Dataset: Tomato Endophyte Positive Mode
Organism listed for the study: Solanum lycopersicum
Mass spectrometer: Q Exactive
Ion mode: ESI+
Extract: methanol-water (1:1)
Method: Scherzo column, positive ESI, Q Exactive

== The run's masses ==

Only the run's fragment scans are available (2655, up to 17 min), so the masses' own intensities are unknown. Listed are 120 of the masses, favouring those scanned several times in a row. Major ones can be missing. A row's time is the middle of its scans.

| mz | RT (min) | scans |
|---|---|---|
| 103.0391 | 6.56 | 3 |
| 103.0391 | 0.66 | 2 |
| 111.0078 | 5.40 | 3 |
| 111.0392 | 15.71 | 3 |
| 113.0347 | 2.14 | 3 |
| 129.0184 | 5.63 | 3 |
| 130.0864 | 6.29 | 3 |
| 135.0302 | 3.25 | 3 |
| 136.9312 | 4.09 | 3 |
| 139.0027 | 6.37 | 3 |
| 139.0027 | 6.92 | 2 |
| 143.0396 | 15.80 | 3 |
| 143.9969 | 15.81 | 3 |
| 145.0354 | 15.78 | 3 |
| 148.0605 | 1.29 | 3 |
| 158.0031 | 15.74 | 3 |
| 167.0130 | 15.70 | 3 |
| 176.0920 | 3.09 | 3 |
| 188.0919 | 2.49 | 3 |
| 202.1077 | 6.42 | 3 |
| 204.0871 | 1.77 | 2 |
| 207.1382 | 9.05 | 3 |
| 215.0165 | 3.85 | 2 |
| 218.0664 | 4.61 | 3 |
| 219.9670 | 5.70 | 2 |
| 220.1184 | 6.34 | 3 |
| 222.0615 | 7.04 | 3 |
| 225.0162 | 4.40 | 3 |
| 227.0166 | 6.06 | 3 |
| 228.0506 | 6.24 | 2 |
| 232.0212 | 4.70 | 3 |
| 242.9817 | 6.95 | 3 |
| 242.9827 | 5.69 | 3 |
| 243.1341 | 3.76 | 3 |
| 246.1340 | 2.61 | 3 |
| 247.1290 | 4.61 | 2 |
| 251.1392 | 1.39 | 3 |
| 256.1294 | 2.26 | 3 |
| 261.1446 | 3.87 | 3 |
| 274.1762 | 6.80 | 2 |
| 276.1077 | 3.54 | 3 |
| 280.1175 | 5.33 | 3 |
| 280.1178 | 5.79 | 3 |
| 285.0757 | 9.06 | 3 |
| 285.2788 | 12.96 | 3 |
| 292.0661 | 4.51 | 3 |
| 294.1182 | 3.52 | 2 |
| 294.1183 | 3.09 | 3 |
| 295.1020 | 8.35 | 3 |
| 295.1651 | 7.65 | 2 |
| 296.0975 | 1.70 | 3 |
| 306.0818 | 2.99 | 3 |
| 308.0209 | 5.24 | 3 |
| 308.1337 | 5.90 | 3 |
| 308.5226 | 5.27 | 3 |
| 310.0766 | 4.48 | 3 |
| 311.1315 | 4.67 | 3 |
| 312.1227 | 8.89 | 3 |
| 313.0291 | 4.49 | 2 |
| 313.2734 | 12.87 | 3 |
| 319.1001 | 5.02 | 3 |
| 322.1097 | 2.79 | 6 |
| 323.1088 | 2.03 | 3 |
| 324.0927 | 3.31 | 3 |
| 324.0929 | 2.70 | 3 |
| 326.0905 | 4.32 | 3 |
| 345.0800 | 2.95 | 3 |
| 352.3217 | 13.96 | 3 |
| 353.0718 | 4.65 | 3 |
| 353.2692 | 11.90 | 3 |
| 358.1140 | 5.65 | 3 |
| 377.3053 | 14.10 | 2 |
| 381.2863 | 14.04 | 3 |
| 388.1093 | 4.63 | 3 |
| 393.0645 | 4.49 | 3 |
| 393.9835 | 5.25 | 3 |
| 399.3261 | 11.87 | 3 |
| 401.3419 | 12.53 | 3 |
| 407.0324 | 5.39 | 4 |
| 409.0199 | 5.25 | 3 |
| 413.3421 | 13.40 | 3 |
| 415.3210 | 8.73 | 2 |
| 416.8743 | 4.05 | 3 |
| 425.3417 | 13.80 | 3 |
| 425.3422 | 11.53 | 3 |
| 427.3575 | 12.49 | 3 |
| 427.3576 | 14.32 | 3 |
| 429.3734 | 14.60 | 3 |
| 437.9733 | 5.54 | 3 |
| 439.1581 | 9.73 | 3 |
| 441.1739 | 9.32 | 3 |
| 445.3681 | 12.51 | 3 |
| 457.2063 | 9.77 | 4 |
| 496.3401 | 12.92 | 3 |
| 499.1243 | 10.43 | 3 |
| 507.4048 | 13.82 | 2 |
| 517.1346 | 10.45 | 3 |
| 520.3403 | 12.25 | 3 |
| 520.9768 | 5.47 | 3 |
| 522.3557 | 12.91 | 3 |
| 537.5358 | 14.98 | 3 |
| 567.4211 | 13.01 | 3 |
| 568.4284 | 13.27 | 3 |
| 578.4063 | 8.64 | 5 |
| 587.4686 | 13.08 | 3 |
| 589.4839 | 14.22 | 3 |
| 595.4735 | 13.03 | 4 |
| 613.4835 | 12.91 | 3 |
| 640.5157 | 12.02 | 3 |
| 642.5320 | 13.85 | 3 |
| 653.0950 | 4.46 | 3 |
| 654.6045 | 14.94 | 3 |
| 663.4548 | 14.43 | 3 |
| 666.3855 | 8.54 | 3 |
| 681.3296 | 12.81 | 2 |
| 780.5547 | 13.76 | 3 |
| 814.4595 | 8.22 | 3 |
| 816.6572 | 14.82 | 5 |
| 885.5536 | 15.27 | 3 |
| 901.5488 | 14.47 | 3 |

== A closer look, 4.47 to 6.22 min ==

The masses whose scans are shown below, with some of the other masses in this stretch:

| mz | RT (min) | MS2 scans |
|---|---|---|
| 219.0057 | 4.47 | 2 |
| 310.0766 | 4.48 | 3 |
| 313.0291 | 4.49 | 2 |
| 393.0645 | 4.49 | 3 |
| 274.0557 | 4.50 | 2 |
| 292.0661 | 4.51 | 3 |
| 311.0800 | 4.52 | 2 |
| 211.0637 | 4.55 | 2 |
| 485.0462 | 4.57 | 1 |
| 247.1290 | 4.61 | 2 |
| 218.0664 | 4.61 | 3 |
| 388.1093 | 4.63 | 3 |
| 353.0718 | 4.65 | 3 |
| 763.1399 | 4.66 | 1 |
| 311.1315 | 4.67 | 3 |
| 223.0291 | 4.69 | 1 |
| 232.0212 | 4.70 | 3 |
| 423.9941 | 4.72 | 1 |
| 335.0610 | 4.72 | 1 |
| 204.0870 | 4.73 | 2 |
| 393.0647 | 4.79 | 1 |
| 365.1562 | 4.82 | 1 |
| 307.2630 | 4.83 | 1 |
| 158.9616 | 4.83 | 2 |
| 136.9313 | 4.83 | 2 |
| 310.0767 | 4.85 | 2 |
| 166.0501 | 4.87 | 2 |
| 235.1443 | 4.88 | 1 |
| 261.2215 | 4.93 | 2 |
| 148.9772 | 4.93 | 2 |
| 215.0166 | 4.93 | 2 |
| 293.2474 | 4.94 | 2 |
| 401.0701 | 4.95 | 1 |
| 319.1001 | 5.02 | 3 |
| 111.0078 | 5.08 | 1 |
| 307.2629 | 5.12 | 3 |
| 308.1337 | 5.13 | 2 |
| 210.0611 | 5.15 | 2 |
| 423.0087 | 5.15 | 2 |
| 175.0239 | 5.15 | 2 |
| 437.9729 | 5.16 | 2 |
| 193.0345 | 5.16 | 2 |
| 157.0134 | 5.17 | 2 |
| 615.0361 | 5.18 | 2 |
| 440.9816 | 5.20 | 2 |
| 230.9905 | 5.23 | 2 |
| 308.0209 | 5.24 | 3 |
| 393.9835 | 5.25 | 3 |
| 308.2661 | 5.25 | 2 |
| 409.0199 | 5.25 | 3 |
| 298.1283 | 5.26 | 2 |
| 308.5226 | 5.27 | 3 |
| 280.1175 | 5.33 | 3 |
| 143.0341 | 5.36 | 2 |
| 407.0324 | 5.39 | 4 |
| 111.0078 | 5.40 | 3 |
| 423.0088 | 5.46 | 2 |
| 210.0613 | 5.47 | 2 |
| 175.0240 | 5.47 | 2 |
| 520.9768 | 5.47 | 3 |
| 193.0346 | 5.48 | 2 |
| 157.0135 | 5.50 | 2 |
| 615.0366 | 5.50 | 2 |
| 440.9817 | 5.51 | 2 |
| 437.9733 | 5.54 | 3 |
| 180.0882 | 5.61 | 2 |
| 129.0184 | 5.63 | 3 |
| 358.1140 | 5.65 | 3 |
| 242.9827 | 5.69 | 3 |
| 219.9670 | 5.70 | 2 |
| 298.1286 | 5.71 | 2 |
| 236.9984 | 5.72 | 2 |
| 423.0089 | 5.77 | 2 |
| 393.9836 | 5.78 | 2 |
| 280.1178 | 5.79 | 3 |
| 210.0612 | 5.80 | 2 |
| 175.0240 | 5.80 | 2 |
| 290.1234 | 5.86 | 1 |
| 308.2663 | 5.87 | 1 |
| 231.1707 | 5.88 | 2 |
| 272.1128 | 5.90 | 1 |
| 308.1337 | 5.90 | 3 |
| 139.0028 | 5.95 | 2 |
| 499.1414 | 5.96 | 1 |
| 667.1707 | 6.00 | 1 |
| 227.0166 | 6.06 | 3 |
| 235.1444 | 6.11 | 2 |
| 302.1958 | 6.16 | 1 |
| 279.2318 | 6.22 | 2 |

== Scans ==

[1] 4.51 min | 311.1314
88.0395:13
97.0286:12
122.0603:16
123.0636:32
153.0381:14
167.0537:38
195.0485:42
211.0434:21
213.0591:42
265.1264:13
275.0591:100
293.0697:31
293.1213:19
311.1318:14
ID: Precursor loses H2O to 293.1213, CH2O2 to 265.1264. Low-mass fragments fit 122.0603 C7H8NO+, 97.0286 C5H5O2+, 88.0395 C3H6NO2+.

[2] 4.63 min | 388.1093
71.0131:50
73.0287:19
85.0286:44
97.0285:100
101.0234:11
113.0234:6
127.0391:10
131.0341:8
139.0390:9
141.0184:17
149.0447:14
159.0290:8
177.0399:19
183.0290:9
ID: Likely formula C12H18O13 ([M+NH4]+, ion C12H22NO13+).
Candidates for C12H18O13 [M+NH4]+, with the chance of each: O=CC(O)C(O)C(O)C(O)C(=O)OC(C=O)C(O)C(O)C(O)C(=O)O: 0.23; Digalacturonate, O=C(O)C1OC(OC2C(C(=O)O)OC(O)C(O)C2O)C(O)C(O)C1O: 0.17; other: 0.60
Peak assignments: 71.0131 C3H3O2+; 73.0287 C3H5O2+; 85.0286 C4H5O2+; 97.0285 C5H5O2+; 101.0234 C4H5O3+; 113.0234 C5H5O3+; 127.0391 C6H7O3+; 131.0341 C5H7O4+; 139.0390 C7H7O3+; 141.0184 C6H5O4+; 149.0447 C5H9O5+; 159.0290 C6H7O5+; 177.0399 C6H9O6+; 183.0290 C8H7O5+

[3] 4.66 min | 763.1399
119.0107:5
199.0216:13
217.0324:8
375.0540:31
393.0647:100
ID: Appears at about the same time as scan 2, and together they fit one molecule, C12H18O13, as [M+NH4]+ there and [2M+Na]+ here. The ion is then C24H36NaO26+.
Peak assignments: 119.0107 C5H4NaO2+; 199.0216 C6H8NaO6+; 217.0324 C6H10NaO7+; 375.0540 C12H16NaO12+; 393.0647 C12H18NaO13+

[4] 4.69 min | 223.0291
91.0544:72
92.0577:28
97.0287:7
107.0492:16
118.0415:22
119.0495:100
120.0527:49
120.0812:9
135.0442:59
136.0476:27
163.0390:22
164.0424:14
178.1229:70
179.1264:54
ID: Low-mass fragments fit 97.0287 C5H5O2+.

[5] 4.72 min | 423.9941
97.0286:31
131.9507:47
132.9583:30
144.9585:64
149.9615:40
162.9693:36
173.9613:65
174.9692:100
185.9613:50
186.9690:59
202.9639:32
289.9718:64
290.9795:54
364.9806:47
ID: Reads as inorganic or metal-containing ion.

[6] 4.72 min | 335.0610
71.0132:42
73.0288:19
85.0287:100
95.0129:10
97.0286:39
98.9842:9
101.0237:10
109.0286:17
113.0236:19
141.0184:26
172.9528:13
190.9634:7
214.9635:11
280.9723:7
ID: Tentative composition C12H15O11+.
Peak assignments: 71.0132 C3H3O2+; 73.0288 C3H5O2+; 85.0287 C4H5O2+; 95.0129 C5H3O2+; 97.0286 C5H5O2+; 101.0237 C4H5O3+; 109.0286 C6H5O2+; 113.0236 C5H5O3+; 141.0184 C6H5O4+

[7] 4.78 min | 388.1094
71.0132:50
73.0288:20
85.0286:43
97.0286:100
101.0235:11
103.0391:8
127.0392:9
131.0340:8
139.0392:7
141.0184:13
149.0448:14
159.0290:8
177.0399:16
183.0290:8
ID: Likely formula C12H18O13 ([M+NH4]+, ion C12H22NO13+).
Candidates for C12H18O13 [M+NH4]+, with the chance of each: O=CC(O)C(O)C(O)C(O)C(=O)OC(C=O)C(O)C(O)C(O)C(=O)O: 0.23; Digalacturonate, O=C(O)C1OC(OC2C(C(=O)O)OC(O)C(O)C2O)C(O)C(O)C1O: 0.17; other: 0.60
Peak assignments: 71.0132 C3H3O2+; 73.0288 C3H5O2+; 85.0286 C4H5O2+; 97.0286 C5H5O2+; 101.0235 C4H5O3+; 103.0391 C4H7O3+; 127.0392 C6H7O3+; 131.0340 C5H7O4+; 139.0392 C7H7O3+; 141.0184 C6H5O4+; 149.0448 C5H9O5+; 159.0290 C6H7O5+; 177.0399 C6H9O6+; 183.0290 C8H7O5+

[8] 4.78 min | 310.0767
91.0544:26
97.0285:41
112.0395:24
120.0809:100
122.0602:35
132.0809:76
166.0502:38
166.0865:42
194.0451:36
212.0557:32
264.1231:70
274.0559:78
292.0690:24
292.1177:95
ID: Precursor loses 2 H2O to 274.0559. Low-mass fragments fit 112.0395 C5H6NO2+, 97.0285 C5H5O2+, 91.0544 C7H7+.

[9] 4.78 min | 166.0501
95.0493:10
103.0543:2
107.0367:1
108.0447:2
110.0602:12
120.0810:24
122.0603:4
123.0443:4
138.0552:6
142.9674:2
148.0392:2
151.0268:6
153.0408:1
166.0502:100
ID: Likely formula C8H7NO3 ([M+H]+, ion C8H8NO3+).
Candidates for C8H7NO3 [M+H]+, with the chance of each: Coixol, COc1ccc2nc(O)oc2c1: 0.45; 5-methoxy-3H-1,3-benzoxazol-2-one, COc1ccc2oc(=O)[nH]c2c1: 0.11; other: 0.44
Peak assignments: 95.0493 C6H7O+ (loss of C2HNO2); 108.0447 C6H6NO+ (loss of C2H2O2); 110.0602 C6H8NO+ (loss of C2O2); 122.0603 C7H8NO+ (loss of CO2); 123.0443 C7H7O2+ (loss of HNCO); 138.0552 C7H8NO2+ (loss of CO); 148.0392 C8H6NO2+ (loss of H2O); 151.0268 C7H5NO3+•; 166.0502 precursor

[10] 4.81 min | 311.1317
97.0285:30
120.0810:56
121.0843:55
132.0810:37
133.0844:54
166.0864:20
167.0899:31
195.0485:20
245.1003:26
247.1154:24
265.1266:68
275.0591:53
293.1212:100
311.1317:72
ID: Precursor loses H2O to 293.1212, CH2O2 to 265.1266, CH2O2 + H2O to 247.1154. Low-mass fragments fit 132.0810 C9H10N+, 120.0810 C8H10N+, 97.0285 C5H5O2+.

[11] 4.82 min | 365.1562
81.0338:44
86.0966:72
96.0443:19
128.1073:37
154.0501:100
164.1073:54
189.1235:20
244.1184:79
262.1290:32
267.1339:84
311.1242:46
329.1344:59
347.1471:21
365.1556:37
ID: Likely formula C14H24N2O9 ([M+H]+, ion C14H25N2O9+). Class: Carboxylic acids and derivatives.
Candidates for C14H24N2O9 [M+H]+, with the chance of each: CC(C)CC(NC(=O)C1OC(O)C(O)C(O)C1O)C(=O)NCC(=O)O (in silico): 0.15; other: 0.85
Peak assignments: 81.0338 C5H5O+; 86.0966 C5H12N+; 96.0443 C5H6NO+; 128.1073 C7H14NO+; 154.0501 C7H8NO3+; 164.1073 C10H14NO+; 189.1235 C8H17N2O3+; 244.1184 C11H18NO5+; 262.1290 C11H20NO6+; 267.1339 C13H19N2O4+; 311.1242 C14H19N2O6+ (loss of 3 H2O); 329.1344 C14H21N2O7+ (loss of 2 H2O); 365.1556 precursor

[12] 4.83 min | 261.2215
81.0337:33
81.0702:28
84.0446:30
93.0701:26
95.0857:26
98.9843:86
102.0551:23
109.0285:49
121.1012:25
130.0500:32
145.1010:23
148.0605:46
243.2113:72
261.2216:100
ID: Precursor loses H2O to 243.2113. Low-mass fragments fit 145.1010 C11H13+, 121.1012 C9H13+, 95.0857 C7H11+, 93.0701 C7H9+, 81.0702 C6H9+, 81.0337 C5H5O+.

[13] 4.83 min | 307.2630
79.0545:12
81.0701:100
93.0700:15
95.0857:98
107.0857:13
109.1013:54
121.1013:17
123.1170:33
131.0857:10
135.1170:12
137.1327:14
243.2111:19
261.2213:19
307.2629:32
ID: Likely formula C20H34O2 ([M+H]+, ion C20H35O2+). Class: Fatty Acyls.
Peak assignments: 79.0545 C6H7+; 81.0701 C6H9+; 93.0700 C7H9+; 95.0857 C7H11+; 107.0857 C8H11+; 109.1013 C8H13+; 121.1013 C9H13+; 123.1170 C9H15+; 131.0857 C10H11+; 135.1170 C10H15+; 137.1327 C10H17+; 243.2111 C18H27+; 261.2213 C18H29O+ (loss of C2H6O); 307.2629 precursor

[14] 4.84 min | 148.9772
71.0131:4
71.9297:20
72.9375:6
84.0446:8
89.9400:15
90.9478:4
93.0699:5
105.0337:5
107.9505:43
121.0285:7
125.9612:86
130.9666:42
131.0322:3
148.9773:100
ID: Likely iron adduct ion: FeC2H7NO3+.

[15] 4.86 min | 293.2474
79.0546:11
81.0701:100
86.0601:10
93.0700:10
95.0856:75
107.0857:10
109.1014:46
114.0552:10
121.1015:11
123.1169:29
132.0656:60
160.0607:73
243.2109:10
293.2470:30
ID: Likely formula C19H32O2 ([M+H]+, ion C19H33O2+). Class: Fatty Acyls.
Peak assignments: 79.0546 C6H7+; 81.0701 C6H9+; 93.0700 C7H9+; 95.0856 C7H11+; 107.0857 C8H11+; 109.1014 C8H13+; 121.1015 C9H13+; 123.1169 C9H15+; 243.2109 C18H27+; 293.2470 precursor

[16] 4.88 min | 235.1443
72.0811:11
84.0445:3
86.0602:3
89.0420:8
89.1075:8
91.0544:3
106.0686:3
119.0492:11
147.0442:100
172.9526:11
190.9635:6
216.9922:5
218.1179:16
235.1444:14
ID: Likely Coumaroyl putrescin, NCCCCNC(=O)C=Cc1ccc(O)cc1 or a close isomer (C13H18N2O2, [M+H]+). Class: Cinnamic acids and derivatives.
Candidates for C13H18N2O2 [M+H]+, with the chance of each: Coumaroyl putrescin, NCCCCNC(=O)C=Cc1ccc(O)cc1: 0.44; other: 0.56
Peak assignments: 72.0811 C4H10N+; 89.1075 C4H13N2+; 119.0492 C8H7O+; 147.0442 C9H7O2+ (loss of C4H12N2); 218.1179 C13H16NO2+ (loss of NH3); 235.1444 precursor

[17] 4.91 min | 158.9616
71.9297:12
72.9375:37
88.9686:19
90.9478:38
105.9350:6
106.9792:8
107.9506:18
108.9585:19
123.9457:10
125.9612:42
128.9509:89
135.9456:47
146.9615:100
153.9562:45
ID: Reads as salt cluster ion.

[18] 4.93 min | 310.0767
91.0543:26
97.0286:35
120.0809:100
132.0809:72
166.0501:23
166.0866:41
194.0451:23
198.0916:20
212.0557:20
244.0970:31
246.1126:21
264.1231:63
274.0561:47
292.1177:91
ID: Precursor loses 2 H2O to 274.0561. Low-mass fragments fit 97.0286 C5H5O2+, 91.0543 C7H7+.

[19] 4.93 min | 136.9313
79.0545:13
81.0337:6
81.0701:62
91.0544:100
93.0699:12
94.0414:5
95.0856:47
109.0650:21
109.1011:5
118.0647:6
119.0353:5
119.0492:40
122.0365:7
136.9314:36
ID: Not annotated.

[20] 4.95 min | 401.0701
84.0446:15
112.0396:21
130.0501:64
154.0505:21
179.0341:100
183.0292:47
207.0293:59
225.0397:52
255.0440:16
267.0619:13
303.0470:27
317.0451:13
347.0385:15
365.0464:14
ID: Tentative formulas, best first: C16H16F2N2O6P+, score 0.16. Precursor loses 3 H2O to 347.0385. Low-mass fragments fit 154.0505 C7H8NO3+, 130.0501 C5H8NO3+, 112.0396 C5H6NO2+, 84.0446 C4H6NO+.

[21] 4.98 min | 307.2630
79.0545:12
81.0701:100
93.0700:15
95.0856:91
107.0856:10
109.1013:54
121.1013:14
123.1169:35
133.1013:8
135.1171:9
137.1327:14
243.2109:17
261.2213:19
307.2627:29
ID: Likely formula C20H34O2 ([M+H]+, ion C20H35O2+). Class: Fatty Acyls.
Peak assignments: 79.0545 C6H7+; 81.0701 C6H9+; 93.0700 C7H9+; 95.0856 C7H11+; 107.0856 C8H11+; 109.1013 C8H13+; 121.1013 C9H13+; 123.1169 C9H15+; 133.1013 C10H13+; 135.1171 C10H15+; 137.1327 C10H17+; 243.2109 C18H27+; 261.2213 C18H29O+ (loss of C2H6O); 307.2627 precursor

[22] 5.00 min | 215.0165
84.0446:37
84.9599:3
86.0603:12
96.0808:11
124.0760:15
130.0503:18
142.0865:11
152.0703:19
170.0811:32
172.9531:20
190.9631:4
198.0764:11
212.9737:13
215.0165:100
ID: Tentative composition C6H8NaO7+. This ion alone may not settle the call. Much of the strong signal is not assigned to this ion.

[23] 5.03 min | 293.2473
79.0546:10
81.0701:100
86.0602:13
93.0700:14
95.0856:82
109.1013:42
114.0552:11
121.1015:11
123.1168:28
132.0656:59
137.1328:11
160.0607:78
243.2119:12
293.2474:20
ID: Likely formula C19H32O2 ([M+H]+, ion C19H33O2+).
Peak assignments: 79.0546 C6H7+; 81.0701 C6H9+; 93.0700 C7H9+; 95.0856 C7H11+; 109.1013 C8H13+; 121.1015 C9H13+; 123.1168 C9H15+; 137.1328 C10H17+; 243.2119 C18H27+; 293.2474 precursor

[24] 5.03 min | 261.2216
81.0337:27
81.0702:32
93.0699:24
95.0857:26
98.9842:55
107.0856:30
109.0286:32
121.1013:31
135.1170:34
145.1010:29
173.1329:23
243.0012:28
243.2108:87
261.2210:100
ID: Tentatively the lipid FA 18:3 (C18H30O2, [M+H-H2O]+).
Peak assignments: 81.0337 C5H5O+; 81.0702 C6H9+; 93.0699 C7H9+; 95.0857 C7H11+; 107.0856 C8H11+; 121.1013 C9H13+; 135.1170 C10H15+; 145.1010 C11H13+; 173.1329 C13H17+ (loss of C5H12O); 243.2108 C18H27+ (loss of H2O); 261.2210 precursor

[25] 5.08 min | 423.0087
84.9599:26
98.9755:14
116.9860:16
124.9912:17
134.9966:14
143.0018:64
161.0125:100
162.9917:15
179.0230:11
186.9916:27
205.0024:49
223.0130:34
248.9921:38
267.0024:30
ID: Reads as metal adduct ion.

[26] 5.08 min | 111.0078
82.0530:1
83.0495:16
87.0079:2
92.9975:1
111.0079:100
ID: Tentative composition C5H3O3+. May be an in-source fragment.

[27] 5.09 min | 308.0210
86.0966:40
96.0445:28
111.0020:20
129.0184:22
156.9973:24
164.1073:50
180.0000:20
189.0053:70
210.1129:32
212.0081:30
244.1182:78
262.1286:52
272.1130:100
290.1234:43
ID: Low-mass fragments fit 96.0445 C5H6NO+, 86.0966 C5H12N+.

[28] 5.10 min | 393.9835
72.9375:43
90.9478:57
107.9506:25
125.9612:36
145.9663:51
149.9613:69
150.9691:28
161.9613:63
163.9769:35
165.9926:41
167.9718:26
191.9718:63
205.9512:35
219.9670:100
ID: Reads as inorganic or metal-containing ion.

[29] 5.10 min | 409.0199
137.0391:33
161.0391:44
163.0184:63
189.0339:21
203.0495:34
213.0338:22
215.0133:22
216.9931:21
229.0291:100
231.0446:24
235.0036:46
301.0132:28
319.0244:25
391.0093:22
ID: Reads as metal adduct ion.

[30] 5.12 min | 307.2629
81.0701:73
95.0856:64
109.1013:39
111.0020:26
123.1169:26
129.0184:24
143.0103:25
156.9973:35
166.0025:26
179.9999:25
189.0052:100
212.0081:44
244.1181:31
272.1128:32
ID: Low-mass fragments fit 123.1169 C9H15+, 109.1013 C8H13+, 95.0856 C7H11+, 81.0701 C6H9+.

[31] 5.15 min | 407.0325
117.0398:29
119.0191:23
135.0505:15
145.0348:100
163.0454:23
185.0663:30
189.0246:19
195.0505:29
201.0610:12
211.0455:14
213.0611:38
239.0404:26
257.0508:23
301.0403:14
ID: Not annotated.

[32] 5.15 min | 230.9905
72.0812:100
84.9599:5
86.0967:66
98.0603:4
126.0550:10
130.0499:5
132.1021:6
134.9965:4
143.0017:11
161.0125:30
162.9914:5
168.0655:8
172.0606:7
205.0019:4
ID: No annotation.

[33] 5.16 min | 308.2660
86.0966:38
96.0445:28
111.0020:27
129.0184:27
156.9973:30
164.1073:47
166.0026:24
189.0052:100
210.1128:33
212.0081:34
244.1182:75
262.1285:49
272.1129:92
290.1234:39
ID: Low-mass fragments fit 96.0445 C5H6NO+, 86.0966 C5H12N+.

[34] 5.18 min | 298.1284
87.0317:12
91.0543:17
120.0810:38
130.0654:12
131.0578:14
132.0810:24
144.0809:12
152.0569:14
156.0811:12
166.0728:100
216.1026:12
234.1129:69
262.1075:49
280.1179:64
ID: Likely formula C14H19NO6 ([M+H]+, ion C14H20NO6+). Class: Carboxylic acids and derivatives.
Candidates for C14H19NO6 [M+H]+, with the chance of each: O=C(O)C(Cc1ccccc1)NCC(=O)C(O)C(O)CO: 0.17; O=C(O)C(Cc1ccccc1)NCC1(O)OCC(O)C1O: 0.14; other: 0.69
Peak assignments: 91.0543 C7H7+; 120.0810 C8H10N+; 130.0654 C9H8N+; 132.0810 C9H10N+; 144.0809 C10H10N+; 156.0811 C11H10N+; 216.1026 C13H14NO2+; 234.1129 C13H16NO3+ (loss of CH2O2 + H2O); 262.1075 C14H16NO4+ (loss of 2 H2O); 280.1179 C14H18NO5+ (loss of H2O)

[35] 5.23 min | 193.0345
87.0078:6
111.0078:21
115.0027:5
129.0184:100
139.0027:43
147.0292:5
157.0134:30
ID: Neutral formula C6H8O7 ([M+H]+); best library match Citric acid, SMILES O=C(O)CC(O)(CC(=O)O)C(=O)O. Regioisomers cannot be ruled out by MS2.
Peak assignments: 87.0078 C3H3O3+; 111.0078 C5H3O3+; 115.0027 C4H3O4+ (loss of C2H6O3); 129.0184 C5H5O4+ (loss of CH2O2 + H2O); 147.0292 C5H7O5+ (loss of CH2O2); 157.0134 C6H5O5+ (loss of 2 H2O)

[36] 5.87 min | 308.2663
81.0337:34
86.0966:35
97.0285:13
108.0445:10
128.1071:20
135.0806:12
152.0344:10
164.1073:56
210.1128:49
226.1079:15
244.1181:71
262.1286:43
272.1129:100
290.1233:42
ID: Low-mass fragments fit 128.1071 C7H14NO+, 108.0445 C6H6NO+, 97.0285 C5H5O2+, 86.0966 C5H12N+, 81.0337 C5H5O+.

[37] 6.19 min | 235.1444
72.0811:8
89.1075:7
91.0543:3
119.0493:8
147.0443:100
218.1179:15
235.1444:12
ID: [M+H]+ of C13H18N2O2. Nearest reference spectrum Coumaroyl putrescin, NCCCCNC(=O)C=Cc1ccc(O)cc1; the fit is partial, so an isomer is as likely. Belongs to Phenylpropanoids and polyketides / Cinnamic acids and derivatives.
Peak assignments: 89.1075 C4H13N2+; 91.0543 C7H7+; 119.0493 C8H7O+; 147.0443 C9H7O2+ (loss of C4H12N2); 218.1179 C13H16NO2+ (loss of NH3); 235.1444 precursor

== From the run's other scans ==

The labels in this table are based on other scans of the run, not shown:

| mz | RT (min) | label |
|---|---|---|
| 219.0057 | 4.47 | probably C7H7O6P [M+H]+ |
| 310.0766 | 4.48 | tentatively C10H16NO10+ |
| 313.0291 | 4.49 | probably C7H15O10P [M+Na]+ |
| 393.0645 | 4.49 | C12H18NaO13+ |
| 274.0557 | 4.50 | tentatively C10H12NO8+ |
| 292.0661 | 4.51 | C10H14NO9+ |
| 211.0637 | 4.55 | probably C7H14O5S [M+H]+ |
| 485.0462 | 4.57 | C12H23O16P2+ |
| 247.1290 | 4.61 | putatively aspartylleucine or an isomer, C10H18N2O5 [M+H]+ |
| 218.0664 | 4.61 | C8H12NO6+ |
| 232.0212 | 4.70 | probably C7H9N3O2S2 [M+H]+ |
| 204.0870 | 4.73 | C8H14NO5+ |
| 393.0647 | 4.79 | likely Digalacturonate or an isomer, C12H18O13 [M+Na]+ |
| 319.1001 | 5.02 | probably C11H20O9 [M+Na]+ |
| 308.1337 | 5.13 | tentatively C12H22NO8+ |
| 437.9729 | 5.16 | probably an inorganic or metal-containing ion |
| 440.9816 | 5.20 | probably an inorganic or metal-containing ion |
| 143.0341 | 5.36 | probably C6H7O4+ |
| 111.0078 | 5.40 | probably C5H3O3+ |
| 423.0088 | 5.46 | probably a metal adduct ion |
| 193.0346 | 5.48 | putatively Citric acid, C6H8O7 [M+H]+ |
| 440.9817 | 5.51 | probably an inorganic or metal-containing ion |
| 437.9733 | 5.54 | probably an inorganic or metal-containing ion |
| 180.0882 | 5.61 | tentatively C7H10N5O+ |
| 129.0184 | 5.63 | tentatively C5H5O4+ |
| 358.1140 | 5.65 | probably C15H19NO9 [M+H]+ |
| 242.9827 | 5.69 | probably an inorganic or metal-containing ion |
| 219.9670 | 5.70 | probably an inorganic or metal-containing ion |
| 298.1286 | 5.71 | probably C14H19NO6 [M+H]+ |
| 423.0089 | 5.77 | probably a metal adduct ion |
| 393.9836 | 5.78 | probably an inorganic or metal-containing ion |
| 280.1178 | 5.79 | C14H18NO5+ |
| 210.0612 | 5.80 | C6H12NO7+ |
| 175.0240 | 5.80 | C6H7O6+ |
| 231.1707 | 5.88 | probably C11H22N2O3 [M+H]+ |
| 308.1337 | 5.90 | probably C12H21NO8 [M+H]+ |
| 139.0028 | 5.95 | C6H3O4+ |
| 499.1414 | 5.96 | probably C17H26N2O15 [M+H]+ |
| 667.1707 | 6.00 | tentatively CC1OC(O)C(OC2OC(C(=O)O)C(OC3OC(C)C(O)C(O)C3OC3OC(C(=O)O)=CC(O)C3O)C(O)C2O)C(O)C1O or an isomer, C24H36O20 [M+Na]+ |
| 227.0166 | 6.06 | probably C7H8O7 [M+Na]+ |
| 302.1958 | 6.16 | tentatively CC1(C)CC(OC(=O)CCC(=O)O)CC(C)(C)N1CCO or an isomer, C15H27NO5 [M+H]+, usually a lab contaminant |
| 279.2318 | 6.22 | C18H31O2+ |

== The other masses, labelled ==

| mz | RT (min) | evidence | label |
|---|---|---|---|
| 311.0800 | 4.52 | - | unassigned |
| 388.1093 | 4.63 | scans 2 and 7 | probably C12H18O13 [M+NH4]+ |
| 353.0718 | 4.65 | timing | probably [M+H-H2O]+ of the molecule that gives 388.1093 (C12H18O13) |
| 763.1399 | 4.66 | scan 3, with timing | probably [2M+Na]+ of the molecule that gives 388.1093 (C12H18O13) |
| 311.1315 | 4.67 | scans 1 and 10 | unassigned |
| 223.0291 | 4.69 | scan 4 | unassigned |
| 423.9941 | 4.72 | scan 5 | probably an inorganic or metal-containing ion |
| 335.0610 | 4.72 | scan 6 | tentatively C12H15O11+ |
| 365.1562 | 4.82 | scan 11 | probably C14H24N2O9 [M+H]+ |
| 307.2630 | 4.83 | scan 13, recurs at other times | probably C20H34O2 [M+H]+ (perhaps background, or a peak's tail) |
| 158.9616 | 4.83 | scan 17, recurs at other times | probably a salt cluster ion (perhaps background, or a peak's tail) |
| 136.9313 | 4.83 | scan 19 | unassigned |
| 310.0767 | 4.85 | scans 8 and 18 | unassigned |
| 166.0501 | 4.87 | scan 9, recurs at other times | probably C8H7NO3 [M+H]+ (perhaps background, or a peak's tail) |
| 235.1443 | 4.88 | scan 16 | likely Coumaroyl putrescin or an isomer, C13H18N2O2 [M+H]+ |
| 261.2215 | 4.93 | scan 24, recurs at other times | tentatively FA 18:3, C18H30O2 [M+H-H2O]+ (perhaps background, or a peak's tail) |
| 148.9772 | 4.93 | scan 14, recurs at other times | probably an iron adduct ion (perhaps background, or a peak's tail) |
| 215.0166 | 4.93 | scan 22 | tentatively C6H8NaO7+ (the spectrum may be mixed) |
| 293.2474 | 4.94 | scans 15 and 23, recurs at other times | probably C19H32O2 [M+H]+ (perhaps background, or a peak's tail) |
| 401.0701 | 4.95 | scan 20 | unassigned |
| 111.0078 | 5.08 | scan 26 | tentatively C5H3O3+ |
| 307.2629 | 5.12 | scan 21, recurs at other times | probably C20H34O2 [M+H]+ (perhaps background, or a peak's tail) |
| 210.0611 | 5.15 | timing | probably [M+NH4]+ of the molecule that gives 193.0345 (putatively Citric acid) |
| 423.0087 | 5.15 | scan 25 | probably a metal adduct ion |
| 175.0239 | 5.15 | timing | probably [M+H-H2O]+ of the molecule that gives 193.0345 (putatively Citric acid) |
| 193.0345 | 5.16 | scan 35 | putatively Citric acid, C6H8O7 [M+H]+ |
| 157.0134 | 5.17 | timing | probably [M+H-2H2O]+ of the molecule that gives 193.0345 (putatively Citric acid) |
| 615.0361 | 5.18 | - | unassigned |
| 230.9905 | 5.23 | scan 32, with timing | probably [M+K]+ of the molecule that gives 193.0345 (putatively Citric acid) |
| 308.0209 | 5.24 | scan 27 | unassigned |
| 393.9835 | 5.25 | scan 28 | probably an inorganic or metal-containing ion |
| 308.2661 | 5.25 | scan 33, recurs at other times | unassigned (perhaps background, or a peak's tail) |
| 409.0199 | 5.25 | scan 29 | probably a metal adduct ion |
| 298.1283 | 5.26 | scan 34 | probably C14H19NO6 [M+H]+ |
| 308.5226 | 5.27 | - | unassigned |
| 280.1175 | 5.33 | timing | probably [M+H-H2O]+ of the molecule that gives 298.1283 (C14H19NO6) |
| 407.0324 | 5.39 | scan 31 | unassigned |
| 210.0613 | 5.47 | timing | probably [M+NH4]+ of the molecule that gives 193.0346 (putatively Citric acid) |
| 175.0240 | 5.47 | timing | probably [M+H-H2O]+ of the molecule that gives 193.0346 (putatively Citric acid) |
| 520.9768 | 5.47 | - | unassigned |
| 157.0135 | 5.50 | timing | probably [M+H-2H2O]+ of the molecule that gives 193.0346 (putatively Citric acid) |
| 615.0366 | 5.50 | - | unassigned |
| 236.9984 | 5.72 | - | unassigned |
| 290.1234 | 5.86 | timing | probably [M+H-H2O]+ of the molecule that gives 308.1337 (C12H21NO8) |
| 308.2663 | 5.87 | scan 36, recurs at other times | unassigned (perhaps background, or a peak's tail) |
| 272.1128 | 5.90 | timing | probably [M+H-2H2O]+ of the molecule that gives 308.1337 (C12H21NO8) |
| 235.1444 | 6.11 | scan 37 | tentatively Coumaroyl putrescin or an isomer, C13H18N2O2 [M+H]+ |

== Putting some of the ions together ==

- At 4.63 min, 3 masses probably come from one molecule, C12H18O13: 388.1093 [M+NH4]+, 353.0718 [M+H-H2O]+ and 763.1399 [2M+Na]+.
- At 5.16 min, 5 masses probably come from one molecule, putatively Citric acid (C6H8O7): 193.0345 [M+H]+, 210.0611 [M+NH4]+, 230.9905 [M+K]+, 175.0239 [M+H-H2O]+ and 157.0134 [M+H-2H2O]+.
- At 5.26 min, 2 masses probably come from one molecule, C14H19NO6: 298.1283 [M+H]+ and 280.1175 [M+H-H2O]+.
- At 5.48 min, 4 masses probably come from one molecule, putatively Citric acid (C6H8O7): 193.0346 [M+H]+, 210.0613 [M+NH4]+, 175.0240 [M+H-H2O]+ and 157.0135 [M+H-2H2O]+.
- At 5.90 min, 3 masses probably come from one molecule, C12H21NO8: 308.1337 [M+H]+, 290.1234 [M+H-H2O]+ and 272.1128 [M+H-2H2O]+.